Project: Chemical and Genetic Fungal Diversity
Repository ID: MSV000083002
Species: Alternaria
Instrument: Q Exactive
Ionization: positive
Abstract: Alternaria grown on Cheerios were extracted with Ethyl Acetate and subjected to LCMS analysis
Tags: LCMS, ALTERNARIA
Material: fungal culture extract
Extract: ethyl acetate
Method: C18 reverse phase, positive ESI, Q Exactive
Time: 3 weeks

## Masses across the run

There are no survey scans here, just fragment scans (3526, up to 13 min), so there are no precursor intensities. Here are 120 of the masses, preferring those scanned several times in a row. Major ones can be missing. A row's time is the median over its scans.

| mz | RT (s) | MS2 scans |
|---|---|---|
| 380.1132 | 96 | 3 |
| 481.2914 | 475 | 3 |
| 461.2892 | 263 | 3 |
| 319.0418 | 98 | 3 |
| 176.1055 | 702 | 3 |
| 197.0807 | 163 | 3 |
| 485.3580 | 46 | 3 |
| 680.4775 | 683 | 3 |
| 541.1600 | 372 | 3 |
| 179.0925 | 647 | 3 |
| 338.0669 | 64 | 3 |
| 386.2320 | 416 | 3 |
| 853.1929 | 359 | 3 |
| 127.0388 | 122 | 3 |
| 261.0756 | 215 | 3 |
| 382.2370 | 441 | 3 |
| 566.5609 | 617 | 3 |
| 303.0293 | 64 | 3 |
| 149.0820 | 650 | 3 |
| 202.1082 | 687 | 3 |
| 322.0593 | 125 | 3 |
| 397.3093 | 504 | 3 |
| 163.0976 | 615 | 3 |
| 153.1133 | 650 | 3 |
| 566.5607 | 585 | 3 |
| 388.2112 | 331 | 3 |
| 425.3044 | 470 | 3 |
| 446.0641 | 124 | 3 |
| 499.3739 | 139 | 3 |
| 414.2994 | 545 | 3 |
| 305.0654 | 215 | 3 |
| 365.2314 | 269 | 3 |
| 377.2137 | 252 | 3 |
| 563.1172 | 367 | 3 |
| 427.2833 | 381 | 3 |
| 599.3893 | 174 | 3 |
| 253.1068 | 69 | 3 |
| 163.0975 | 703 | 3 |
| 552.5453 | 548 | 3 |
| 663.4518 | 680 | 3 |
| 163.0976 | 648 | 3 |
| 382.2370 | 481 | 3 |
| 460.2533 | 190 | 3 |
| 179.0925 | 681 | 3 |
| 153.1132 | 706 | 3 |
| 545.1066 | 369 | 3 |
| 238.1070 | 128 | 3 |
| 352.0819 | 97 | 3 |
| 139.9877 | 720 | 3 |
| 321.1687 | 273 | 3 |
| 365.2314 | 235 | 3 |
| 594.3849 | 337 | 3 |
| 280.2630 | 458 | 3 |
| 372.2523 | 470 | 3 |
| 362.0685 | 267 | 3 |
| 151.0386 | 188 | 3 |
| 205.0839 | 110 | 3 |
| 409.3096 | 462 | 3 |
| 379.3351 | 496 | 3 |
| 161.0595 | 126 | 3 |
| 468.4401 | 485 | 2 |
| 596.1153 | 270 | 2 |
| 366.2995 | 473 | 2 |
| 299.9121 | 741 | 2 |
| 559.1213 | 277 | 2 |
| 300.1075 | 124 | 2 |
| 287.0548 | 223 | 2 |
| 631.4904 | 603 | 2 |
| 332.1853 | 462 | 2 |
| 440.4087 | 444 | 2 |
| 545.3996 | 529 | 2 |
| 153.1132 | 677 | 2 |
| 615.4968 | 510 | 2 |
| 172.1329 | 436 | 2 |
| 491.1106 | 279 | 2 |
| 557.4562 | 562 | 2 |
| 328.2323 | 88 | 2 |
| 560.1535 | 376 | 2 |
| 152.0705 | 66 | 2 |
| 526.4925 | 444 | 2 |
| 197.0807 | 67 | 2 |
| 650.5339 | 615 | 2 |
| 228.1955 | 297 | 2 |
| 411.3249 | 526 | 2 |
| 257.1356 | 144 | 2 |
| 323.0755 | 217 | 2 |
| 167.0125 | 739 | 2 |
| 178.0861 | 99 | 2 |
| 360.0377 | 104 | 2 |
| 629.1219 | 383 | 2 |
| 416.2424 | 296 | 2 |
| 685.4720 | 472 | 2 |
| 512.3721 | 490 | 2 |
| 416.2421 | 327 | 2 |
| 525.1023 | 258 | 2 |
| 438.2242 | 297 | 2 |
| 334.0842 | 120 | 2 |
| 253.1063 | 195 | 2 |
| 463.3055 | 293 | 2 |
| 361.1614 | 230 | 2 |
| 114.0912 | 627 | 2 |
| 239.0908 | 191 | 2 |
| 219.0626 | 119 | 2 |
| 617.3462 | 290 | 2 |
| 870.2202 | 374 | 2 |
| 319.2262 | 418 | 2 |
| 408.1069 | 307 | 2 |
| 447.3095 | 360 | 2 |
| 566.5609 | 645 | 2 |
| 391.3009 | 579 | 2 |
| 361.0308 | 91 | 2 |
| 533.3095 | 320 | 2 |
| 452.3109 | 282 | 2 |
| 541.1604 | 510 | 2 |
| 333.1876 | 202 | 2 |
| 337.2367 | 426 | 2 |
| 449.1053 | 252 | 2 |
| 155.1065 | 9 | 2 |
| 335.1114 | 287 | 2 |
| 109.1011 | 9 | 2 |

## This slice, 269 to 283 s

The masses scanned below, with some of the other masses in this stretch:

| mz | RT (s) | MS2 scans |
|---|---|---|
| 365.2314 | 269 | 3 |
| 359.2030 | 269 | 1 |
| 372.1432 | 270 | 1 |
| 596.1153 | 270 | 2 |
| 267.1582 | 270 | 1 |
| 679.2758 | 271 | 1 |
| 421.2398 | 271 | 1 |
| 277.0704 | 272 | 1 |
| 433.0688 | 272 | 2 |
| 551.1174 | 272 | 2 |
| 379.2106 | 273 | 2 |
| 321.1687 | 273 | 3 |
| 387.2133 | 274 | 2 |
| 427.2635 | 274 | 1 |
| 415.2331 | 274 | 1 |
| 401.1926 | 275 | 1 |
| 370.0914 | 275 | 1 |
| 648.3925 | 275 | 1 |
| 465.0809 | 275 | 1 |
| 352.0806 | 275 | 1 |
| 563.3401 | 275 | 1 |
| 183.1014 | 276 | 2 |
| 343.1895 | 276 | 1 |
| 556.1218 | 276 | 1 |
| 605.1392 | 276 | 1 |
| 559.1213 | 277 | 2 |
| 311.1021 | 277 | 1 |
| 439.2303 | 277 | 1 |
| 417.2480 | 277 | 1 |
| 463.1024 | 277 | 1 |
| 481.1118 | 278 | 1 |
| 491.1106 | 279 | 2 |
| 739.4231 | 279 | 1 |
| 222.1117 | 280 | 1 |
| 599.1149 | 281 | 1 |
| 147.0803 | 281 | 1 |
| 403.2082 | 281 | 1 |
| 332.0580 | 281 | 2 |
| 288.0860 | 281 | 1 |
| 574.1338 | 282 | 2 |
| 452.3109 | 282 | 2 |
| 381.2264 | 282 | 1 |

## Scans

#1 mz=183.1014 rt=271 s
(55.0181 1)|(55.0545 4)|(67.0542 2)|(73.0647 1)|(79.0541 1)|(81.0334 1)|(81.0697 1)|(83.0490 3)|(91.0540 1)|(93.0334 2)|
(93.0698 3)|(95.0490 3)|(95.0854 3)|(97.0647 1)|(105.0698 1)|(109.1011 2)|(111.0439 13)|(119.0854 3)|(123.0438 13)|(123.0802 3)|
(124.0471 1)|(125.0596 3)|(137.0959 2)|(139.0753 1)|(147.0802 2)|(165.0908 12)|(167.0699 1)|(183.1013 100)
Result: Ion C10H15O3+, likely [M+H]+ of C10H14O3; structure open.
Annotated peaks: 55.0181 C3H3O+; 55.0545 C4H7+; 67.0542 C5H7+; 73.0647 C4H9O+; 79.0541 C6H7+; 81.0334 C5H5O+; 81.0697 C6H9+; 83.0490 C5H7O+; 91.0540 C7H7+ (C3H8O3 lost); 93.0334 C6H5O+ (C4H10O2 lost); 93.0698 C7H9+ (C3H6O3 lost); 95.0490 C6H7O+ (C4H8O2 lost); 95.0854 C7H11+ (C3H4O3 lost); 97.0647 C6H9O+ (C4H6O2 lost); 105.0698 C8H9+ (C2H6O3 lost); 109.1011 C8H13+ (C2H2O3 lost); 111.0439 C6H7O2+ (C4H8O lost); 119.0854 C9H11+ (CH2O2 + H2O lost); 123.0438 C7H7O2+ (C3H8O lost); 123.0802 C8H11O+ (C2H4O2 lost); 125.0596 C7H9O2+ (C3H6O lost); 137.0959 C9H13O+ (CH2O2 lost); 139.0753 C8H11O2+ (C2H4O lost); 147.0802 C10H11O+ (2 H2O lost); 165.0908 C10H13O2+ (H2O lost); 167.0699 C9H11O3+ (CH4 lost); 183.1013 C10H15O3+ (precursor)

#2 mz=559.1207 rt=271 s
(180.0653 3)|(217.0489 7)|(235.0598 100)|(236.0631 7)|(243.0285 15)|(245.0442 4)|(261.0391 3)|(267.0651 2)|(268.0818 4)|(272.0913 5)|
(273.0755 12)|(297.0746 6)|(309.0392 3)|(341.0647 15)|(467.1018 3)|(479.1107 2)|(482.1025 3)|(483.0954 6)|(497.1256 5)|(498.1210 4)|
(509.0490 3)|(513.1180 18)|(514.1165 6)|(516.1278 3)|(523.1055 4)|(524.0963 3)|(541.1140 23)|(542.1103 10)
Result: Best ion formula, uncertain: C30H23O11+. A better scan would help confirm this.
Annotated peaks: 217.0489 C12H9O4+; 235.0598 C12H11O5+; 243.0285 C13H7O5+; 245.0442 C13H9O5+; 273.0755 C15H13O5+; 297.0746 C17H13O5+; 341.0647 C18H13O7+; 513.1180 C29H21O9+ (CH2O2 lost); 541.1140 C30H21O10+ (H2O lost)

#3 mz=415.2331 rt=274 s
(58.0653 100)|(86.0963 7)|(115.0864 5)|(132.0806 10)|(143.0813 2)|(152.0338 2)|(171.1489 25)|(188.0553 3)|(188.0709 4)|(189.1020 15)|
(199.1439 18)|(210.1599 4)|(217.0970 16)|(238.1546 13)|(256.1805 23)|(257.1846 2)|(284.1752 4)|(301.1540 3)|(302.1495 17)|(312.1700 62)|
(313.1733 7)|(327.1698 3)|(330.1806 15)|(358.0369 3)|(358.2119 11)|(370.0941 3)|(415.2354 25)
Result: Neutral formula C22H30N4O4 ([M+H]+); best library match Tentoxin, SMILES CC(C)CC1NC(=O)C(C)N(C)C(=O)CNC(=O)C(=Cc2ccccc2)N(C)C1=O. Regioisomers cannot be ruled out by MS2.
Annotated peaks: 58.0653 C3H8N+; 86.0963 C5H12N+; 115.0864 C5H11N2O+; 132.0806 C9H10N+; 143.0813 C6H11N2O2+; 171.1489 C9H19N2O+; 188.0709 C11H10NO2+; 189.1020 C11H13N2O+; 199.1439 C10H19N2O2+; 210.1599 C11H20N3O+; 217.0970 C12H13N2O2+; 238.1546 C12H20N3O2+; 256.1805 C16H22N3+; 284.1752 C17H22N3O+; 301.1540 C17H21N2O3+; 302.1495 C16H20N3O3+; 312.1700 C18H22N3O2+; 327.1698 C19H23N2O3+ (C3H8N2O lost); 330.1806 C18H24N3O3+ (C4H7NO lost); 358.2119 C20H28N3O3+ (C2H3NO lost); 415.2354 C22H31N4O4+ (precursor)

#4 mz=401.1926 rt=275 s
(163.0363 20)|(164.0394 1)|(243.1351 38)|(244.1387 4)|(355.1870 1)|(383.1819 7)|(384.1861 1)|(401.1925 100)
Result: Ion C21H30NaO6+, likely [M+Na]+ of C21H30O6; structure open.
Annotated peaks: 163.0363 C7H8NaO3+; 243.1351 C14H20NaO2+; 383.1819 C21H28NaO5+ (H2O lost); 401.1925 C21H30NaO6+ (precursor)

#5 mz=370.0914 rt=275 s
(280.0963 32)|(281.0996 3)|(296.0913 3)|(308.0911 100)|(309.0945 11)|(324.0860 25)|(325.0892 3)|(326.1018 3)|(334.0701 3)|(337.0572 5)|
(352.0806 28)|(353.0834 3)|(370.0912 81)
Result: Ion C19H16NO7+, likely [M+H]+ of C19H15NO7; structure open.
Annotated peaks: 280.0963 C17H14NO3+ (C2H2O4 lost); 308.0911 C18H14NO4+ (CH2O3 lost); 324.0860 C18H14NO5+ (CH2O2 lost); 352.0806 C19H14NO6+ (H2O lost); 370.0912 C19H16NO7+ (precursor)

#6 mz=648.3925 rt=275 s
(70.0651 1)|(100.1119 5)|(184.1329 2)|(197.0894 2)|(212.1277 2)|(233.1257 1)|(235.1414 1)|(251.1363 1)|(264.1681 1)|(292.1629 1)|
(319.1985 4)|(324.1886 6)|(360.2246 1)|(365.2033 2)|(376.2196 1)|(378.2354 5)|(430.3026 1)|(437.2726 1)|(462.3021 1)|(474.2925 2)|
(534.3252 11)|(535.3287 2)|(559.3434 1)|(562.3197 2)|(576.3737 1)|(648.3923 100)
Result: Ion C31H55N5NaO8+, likely [M+Na]+ of C31H55N5O8; structure open. Likely class: Peptidomimetics.
Annotated peaks: 70.0651 C4H8N+; 100.1119 C6H14N+; 184.1329 C10H18NO2+; 197.0894 C7H14N2NaO3+; 212.1277 C11H18NO3+; 233.1257 C11H18N2NaO2+; 235.1414 C11H20N2NaO2+; 251.1363 C11H20N2NaO3+; 264.1681 C12H23N3NaO2+; 292.1629 C13H23N3NaO3+; 319.1985 C16H28N2NaO3+; 324.1886 C14H27N3NaO4+; 437.2726 C20H38N4NaO5+; 462.3021 C21H45NNaO8+; 534.3252 C25H45N5NaO6+; 562.3197 C26H45N5NaO7+ (C5H10O lost); 648.3923 C31H55N5NaO8+ (precursor)

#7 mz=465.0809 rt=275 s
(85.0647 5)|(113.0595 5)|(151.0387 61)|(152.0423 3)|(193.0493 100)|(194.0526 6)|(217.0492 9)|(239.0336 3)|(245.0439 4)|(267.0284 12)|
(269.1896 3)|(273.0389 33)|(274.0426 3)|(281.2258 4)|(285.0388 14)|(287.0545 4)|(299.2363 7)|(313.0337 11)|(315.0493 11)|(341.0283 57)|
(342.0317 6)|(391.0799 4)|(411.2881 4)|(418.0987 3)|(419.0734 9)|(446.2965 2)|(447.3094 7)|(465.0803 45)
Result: Candidate ion formulas, none certain: C24H17O10+, score 0.85; C16H21N2O12S+, score 0.14. Assuming C24H17O10+: assigned product ions: 341.0283 C17H9O8+, 315.0493 C16H11O7+, 313.0337 C16H9O7+, 285.0388 C15H9O6+, 273.0389 C14H9O6+, 217.0492 C12H9O4+, 193.0493 C10H9O4+, 151.0387 C8H7O3+.

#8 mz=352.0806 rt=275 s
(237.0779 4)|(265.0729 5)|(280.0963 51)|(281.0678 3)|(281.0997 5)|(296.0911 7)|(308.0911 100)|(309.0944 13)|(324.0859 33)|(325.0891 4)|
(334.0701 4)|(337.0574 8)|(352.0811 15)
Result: Appears at about the same time as scan 5, and the two masses fit one molecule, C19H15NO7, as [M+H]+ there and [M+H-H2O]+ here. So this ion is probably C19H14NO6+.
Annotated peaks: 280.0963 C17H14NO3+ (C2O3 lost); 296.0911 C17H14NO4+ (C2O2 lost); 308.0911 C18H14NO4+ (CO2 lost); 324.0859 C18H14NO5+ (CO lost); 352.0811 C19H14NO6+ (precursor)

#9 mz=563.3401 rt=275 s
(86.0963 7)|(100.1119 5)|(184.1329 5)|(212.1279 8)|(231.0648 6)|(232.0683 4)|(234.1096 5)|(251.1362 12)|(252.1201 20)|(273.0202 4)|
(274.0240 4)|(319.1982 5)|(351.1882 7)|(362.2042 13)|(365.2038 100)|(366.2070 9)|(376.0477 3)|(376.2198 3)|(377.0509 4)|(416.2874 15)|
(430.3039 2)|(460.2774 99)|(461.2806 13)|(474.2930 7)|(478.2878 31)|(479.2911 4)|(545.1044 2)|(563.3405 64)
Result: Ion C27H48N4NaO7+, likely [M+Na]+ of C27H48N4O7; structure open.
Annotated peaks: 86.0963 C5H12N+; 100.1119 C6H14N+; 184.1329 C10H18NO2+; 212.1279 C11H18NO3+; 231.0648 C13H11O4+; 232.0683 C9H11N3NaO3+; 234.1096 C11H17NNaO3+; 251.1362 C11H20N2NaO3+; 252.1201 C11H19NNaO4+; 351.1882 C16H28N2NaO5+; 362.2042 C17H29N3NaO4+; 416.2874 C22H39N3NaO3+; 460.2774 C23H39N3NaO5+; 474.2930 C24H41N3NaO5+ (C3H7NO2 lost); 478.2878 C23H41N3NaO6+ (C4H7NO lost); 563.3405 C27H48N4NaO7+ (precursor)

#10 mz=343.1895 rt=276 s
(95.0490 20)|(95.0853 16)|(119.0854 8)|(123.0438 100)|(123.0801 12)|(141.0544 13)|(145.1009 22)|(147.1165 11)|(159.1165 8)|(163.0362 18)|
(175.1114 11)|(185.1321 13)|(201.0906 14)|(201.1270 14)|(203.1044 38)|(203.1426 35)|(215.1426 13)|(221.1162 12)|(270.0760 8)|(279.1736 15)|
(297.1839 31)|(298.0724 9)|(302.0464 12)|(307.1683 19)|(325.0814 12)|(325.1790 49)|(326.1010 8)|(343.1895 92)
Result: Ion formula C21H27O4+; adduct and structure open. Likely class: Prenol lipids.
Annotated peaks: 95.0490 C6H7O+; 95.0853 C7H11+; 119.0854 C9H11+; 123.0438 C7H7O2+; 123.0801 C8H11O+; 141.0544 C7H9O3+; 145.1009 C11H13+; 147.1165 C11H15+; 159.1165 C12H15+; 175.1114 C12H15O+; 185.1321 C14H17+; 201.0906 C13H13O2+; 201.1270 C14H17O+; 203.1426 C14H19O+; 215.1426 C15H19O+; 221.1162 C13H17O3+; 279.1736 C20H23O+ (CH2O2 + H2O lost); 297.1839 C20H25O2+ (CH2O2 lost); 307.1683 C21H23O2+ (2 H2O lost); 325.1790 C21H25O3+ (H2O lost); 343.1895 C21H27O4+ (precursor)

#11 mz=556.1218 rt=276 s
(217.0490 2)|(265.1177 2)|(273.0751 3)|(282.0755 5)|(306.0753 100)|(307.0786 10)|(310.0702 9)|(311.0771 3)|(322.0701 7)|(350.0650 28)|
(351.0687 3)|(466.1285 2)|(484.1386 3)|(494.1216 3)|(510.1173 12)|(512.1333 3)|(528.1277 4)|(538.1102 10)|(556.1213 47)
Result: Best ion formula, uncertain: C30H22NO10+. This ion alone may not settle the call.
Annotated peaks: 282.0755 C16H12NO4+; 306.0753 C18H12NO4+; 310.0702 C17H12NO5+; 322.0701 C18H12NO5+; 350.0650 C19H12NO6+; 510.1173 C29H20NO8+ (CH2O2 lost); 556.1213 C30H22NO10+ (precursor)

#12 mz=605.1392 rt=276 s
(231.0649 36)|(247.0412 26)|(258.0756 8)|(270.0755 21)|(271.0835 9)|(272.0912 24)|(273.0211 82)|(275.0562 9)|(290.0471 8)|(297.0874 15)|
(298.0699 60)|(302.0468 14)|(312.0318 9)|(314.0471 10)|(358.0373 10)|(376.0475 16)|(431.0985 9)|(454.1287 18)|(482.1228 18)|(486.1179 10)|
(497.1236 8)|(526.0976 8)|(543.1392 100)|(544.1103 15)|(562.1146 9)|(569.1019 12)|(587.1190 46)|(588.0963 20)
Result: Candidate ion formulas, none certain: C30H25N2O12+, score 0.23.

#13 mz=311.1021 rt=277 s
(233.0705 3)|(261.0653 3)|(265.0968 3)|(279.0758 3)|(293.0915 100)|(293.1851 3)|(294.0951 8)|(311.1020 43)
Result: Ion C17H15N2O4+, likely [M+H]+ of C17H14N2O4; structure open.
Chance of each structure for C17H14N2O4 [M+H]+: COc1cc(C=Cc2nc3c(C(=O)O)cccc3[nH]2)ccc1O (0.41); none of these (0.59)
Annotated peaks: 293.0915 C17H13N2O3+ (H2O lost); 311.1020 C17H15N2O4+ (precursor)

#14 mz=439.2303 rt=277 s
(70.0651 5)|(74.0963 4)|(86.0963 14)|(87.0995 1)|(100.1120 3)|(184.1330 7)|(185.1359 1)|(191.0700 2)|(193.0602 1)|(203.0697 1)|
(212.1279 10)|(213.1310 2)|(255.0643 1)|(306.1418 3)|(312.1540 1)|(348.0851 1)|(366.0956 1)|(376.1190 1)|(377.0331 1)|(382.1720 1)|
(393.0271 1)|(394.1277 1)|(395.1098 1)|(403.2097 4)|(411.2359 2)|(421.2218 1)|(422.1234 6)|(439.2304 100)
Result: Best ion formula, uncertain: C22H32N4NaO4+.
Annotated peaks: 70.0651 C4H8N+; 74.0963 C4H12N+; 86.0963 C5H12N+; 100.1120 C6H14N+; 184.1330 C10H18NO2+; 191.0700 C11H11O3+; 193.0602 C9H9N2O3+; 203.0697 C12H11O3+; 212.1279 C11H18NO3+; 255.0643 C15H11O4+; 306.1418 C13H21N3NaO4+; 382.1720 C19H25N3NaO4+ (C3H7N lost); 411.2359 C21H32N4NaO3+ (CO lost); 421.2218 C22H30N4NaO3+ (H2O lost); 439.2304 C22H32N4NaO4+ (precursor)

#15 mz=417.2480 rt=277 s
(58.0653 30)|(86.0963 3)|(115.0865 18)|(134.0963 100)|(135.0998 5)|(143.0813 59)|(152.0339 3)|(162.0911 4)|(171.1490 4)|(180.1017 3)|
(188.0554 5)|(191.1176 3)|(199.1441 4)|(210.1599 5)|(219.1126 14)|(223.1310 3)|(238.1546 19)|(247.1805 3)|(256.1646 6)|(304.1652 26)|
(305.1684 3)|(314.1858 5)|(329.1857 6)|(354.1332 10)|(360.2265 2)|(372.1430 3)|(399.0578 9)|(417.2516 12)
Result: Ion C22H33N4O4+, likely [M+H]+ of C22H32N4O4; structure open. Likely class: Carboxylic acids and derivatives.
Chance of each structure for C22H32N4O4 [M+H]+: CC(C)CC1N=C(O)C(C)N(C)C(=O)CN=C(O)C(Cc2ccccc2)N(C)C1=O (0.14); CC(C)CC1NC(=O)C(Cc2ccccc2)N(C)C(=O)CNC(=O)C(C)N(C)C1=O (in silico) (0.03); none of these (0.83)
Annotated peaks: 58.0653 C3H8N+; 115.0865 C5H11N2O+; 134.0963 C9H12N+; 143.0813 C6H11N2O2+; 162.0911 C10H12NO+; 171.1490 C9H19N2O+; 199.1441 C10H19N2O2+; 210.1599 C11H20N3O+; 219.1126 C12H15N2O2+; 238.1546 C12H20N3O2+; 256.1646 C12H22N3O3+; 304.1652 C16H22N3O3+; 314.1858 C18H24N3O2+; 329.1857 C19H25N2O3+ (C3H8N2O lost); 417.2516 C22H33N4O4+ (precursor)

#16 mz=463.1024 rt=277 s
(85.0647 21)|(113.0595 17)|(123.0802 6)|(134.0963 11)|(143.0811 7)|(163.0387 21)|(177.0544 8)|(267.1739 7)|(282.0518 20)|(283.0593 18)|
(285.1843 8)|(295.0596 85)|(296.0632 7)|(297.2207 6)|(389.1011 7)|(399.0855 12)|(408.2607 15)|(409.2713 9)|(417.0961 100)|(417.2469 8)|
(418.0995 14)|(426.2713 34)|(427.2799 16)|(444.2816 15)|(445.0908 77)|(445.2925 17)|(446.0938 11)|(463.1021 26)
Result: Best ion formula, uncertain: C25H19O9+.
Annotated peaks: 85.0647 C5H9O+; 113.0595 C6H9O2+; 163.0387 C9H7O3+; 177.0544 C10H9O3+; 282.0518 C16H10O5+•; 283.0593 C16H11O5+; 295.0596 C17H11O5+; 389.1011 C23H17O6+ (C2H2O3 lost); 399.0855 C24H15O6+ (CH2O2 + H2O lost); 417.0961 C24H17O7+ (CH2O2 lost); 445.0908 C25H17O8+ (H2O lost); 463.1021 C25H19O9+ (precursor)

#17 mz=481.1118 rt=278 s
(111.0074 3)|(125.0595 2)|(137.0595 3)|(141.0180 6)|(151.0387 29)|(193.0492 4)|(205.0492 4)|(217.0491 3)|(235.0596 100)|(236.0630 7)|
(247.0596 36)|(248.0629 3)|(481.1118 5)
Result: Ion formula C25H21O10+; adduct and structure open.
Annotated peaks: 141.0180 C6H5O4+; 151.0387 C8H7O3+; 235.0596 C12H11O5+; 247.0596 C13H11O5+; 481.1118 C25H21O10+ (precursor)

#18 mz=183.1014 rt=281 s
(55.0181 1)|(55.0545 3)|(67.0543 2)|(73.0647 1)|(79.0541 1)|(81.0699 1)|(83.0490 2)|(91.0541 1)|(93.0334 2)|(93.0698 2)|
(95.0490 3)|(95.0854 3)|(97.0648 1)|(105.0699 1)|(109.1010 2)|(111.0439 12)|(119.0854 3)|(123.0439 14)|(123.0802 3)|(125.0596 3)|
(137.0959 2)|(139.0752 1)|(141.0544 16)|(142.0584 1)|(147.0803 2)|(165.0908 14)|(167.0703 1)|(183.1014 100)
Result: Ion C10H15O3+, likely [M+H]+ of C10H14O3; structure open.
Annotated peaks: 55.0181 C3H3O+; 55.0545 C4H7+; 67.0543 C5H7+; 73.0647 C4H9O+; 79.0541 C6H7+; 81.0699 C6H9+; 83.0490 C5H7O+; 91.0541 C7H7+ (C3H8O3 lost); 93.0334 C6H5O+ (C4H10O2 lost); 93.0698 C7H9+ (C3H6O3 lost); 95.0490 C6H7O+ (C4H8O2 lost); 95.0854 C7H11+ (C3H4O3 lost); 97.0648 C6H9O+ (C4H6O2 lost); 105.0699 C8H9+ (C2H6O3 lost); 109.1010 C8H13+ (C2H2O3 lost); 111.0439 C6H7O2+ (C4H8O lost); 119.0854 C9H11+ (CH2O2 + H2O lost); 123.0439 C7H7O2+ (C3H8O lost); 123.0802 C8H11O+ (C2H4O2 lost); 125.0596 C7H9O2+ (C3H6O lost); 137.0959 C9H13O+ (CH2O2 lost); 139.0752 C8H11O2+ (C2H4O lost); 141.0544 C7H9O3+ (C3H6 lost); 147.0803 C10H11O+ (2 H2O lost); 165.0908 C10H13O2+ (H2O lost); 167.0703 C9H11O3+ (CH4 lost); 183.1014 C10H15O3+ (precursor)

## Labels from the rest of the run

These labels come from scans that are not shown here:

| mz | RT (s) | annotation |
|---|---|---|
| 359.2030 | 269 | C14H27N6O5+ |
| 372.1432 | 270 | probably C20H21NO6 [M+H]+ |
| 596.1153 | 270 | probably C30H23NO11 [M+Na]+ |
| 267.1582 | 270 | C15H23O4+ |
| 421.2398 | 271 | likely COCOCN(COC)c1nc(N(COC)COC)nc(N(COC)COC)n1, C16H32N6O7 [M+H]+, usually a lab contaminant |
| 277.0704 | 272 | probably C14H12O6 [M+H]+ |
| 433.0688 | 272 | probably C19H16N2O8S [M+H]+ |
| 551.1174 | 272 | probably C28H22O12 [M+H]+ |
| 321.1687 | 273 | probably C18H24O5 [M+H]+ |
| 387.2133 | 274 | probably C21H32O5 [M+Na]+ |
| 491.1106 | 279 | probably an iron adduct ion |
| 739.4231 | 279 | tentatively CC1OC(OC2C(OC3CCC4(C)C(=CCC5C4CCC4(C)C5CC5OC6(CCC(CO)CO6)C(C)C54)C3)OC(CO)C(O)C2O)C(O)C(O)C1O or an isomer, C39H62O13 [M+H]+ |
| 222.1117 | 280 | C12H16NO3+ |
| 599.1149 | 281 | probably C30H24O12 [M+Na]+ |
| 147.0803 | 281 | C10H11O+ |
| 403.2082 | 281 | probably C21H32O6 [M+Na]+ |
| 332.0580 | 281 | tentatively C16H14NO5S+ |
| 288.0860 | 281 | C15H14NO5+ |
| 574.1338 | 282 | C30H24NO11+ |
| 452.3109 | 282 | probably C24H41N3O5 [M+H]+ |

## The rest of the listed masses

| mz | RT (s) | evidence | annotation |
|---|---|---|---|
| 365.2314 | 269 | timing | probably [M+H]+ of the molecule that gives 387.2133 (C21H32O5) |
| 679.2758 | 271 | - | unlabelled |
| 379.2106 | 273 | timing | probably [M+H]+ of the molecule that gives 401.1926 (C21H30O6) |
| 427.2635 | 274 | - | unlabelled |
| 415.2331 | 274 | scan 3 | putatively Tentoxin or an isomer, C22H30N4O4 [M+H]+ |
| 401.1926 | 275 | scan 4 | probably C21H30O6 [M+Na]+ |
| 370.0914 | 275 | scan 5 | probably C19H15NO7 [M+H]+ |
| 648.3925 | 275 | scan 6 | probably C31H55N5O8 [M+Na]+ |
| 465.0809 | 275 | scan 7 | unlabelled |
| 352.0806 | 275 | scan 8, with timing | probably [M+H-H2O]+ of the molecule that gives 370.0914 (C19H15NO7) |
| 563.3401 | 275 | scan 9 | probably C27H48N4O7 [M+Na]+ |
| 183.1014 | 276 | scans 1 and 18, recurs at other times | probably C10H14O3 [M+H]+ (perhaps background, or a peak's tail) |
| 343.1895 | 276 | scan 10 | C21H27O4+ |
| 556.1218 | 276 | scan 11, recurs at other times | tentatively C30H22NO10+ (perhaps background, or a peak's tail) |
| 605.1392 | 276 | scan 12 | unlabelled |
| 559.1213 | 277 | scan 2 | tentatively C30H23O11+ |
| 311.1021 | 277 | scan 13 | probably C17H14N2O4 [M+H]+ |
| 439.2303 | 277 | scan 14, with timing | probably [M+Na]+ of the molecule that gives 417.2480 (C22H32N4O4) |
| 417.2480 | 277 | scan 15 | probably C22H32N4O4 [M+H]+ |
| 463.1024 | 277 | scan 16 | tentatively C25H19O9+ |
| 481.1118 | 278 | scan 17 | C25H21O10+ |
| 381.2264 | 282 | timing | probably [M+H]+ of the molecule that gives 403.2082 (C21H32O6) |

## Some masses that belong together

- At 274 s, 2 masses probably come from one molecule, C21H32O5: 387.2133 [M+Na]+ and 365.2314 [M+H]+.
- At 275 s, 2 masses probably come from one molecule, C21H30O6: 401.1926 [M+Na]+ and 379.2106 [M+H]+.
- At 275 s, 2 masses probably come from one molecule, C19H15NO7: 370.0914 [M+H]+ and 352.0806 [M+H-H2O]+.
- At 277 s, 2 masses probably come from one molecule, C22H32N4O4: 417.2480 [M+H]+ and 439.2303 [M+Na]+.
- At 281 s, 2 masses probably come from one molecule, C21H32O6: 403.2082 [M+Na]+ and 381.2264 [M+H]+.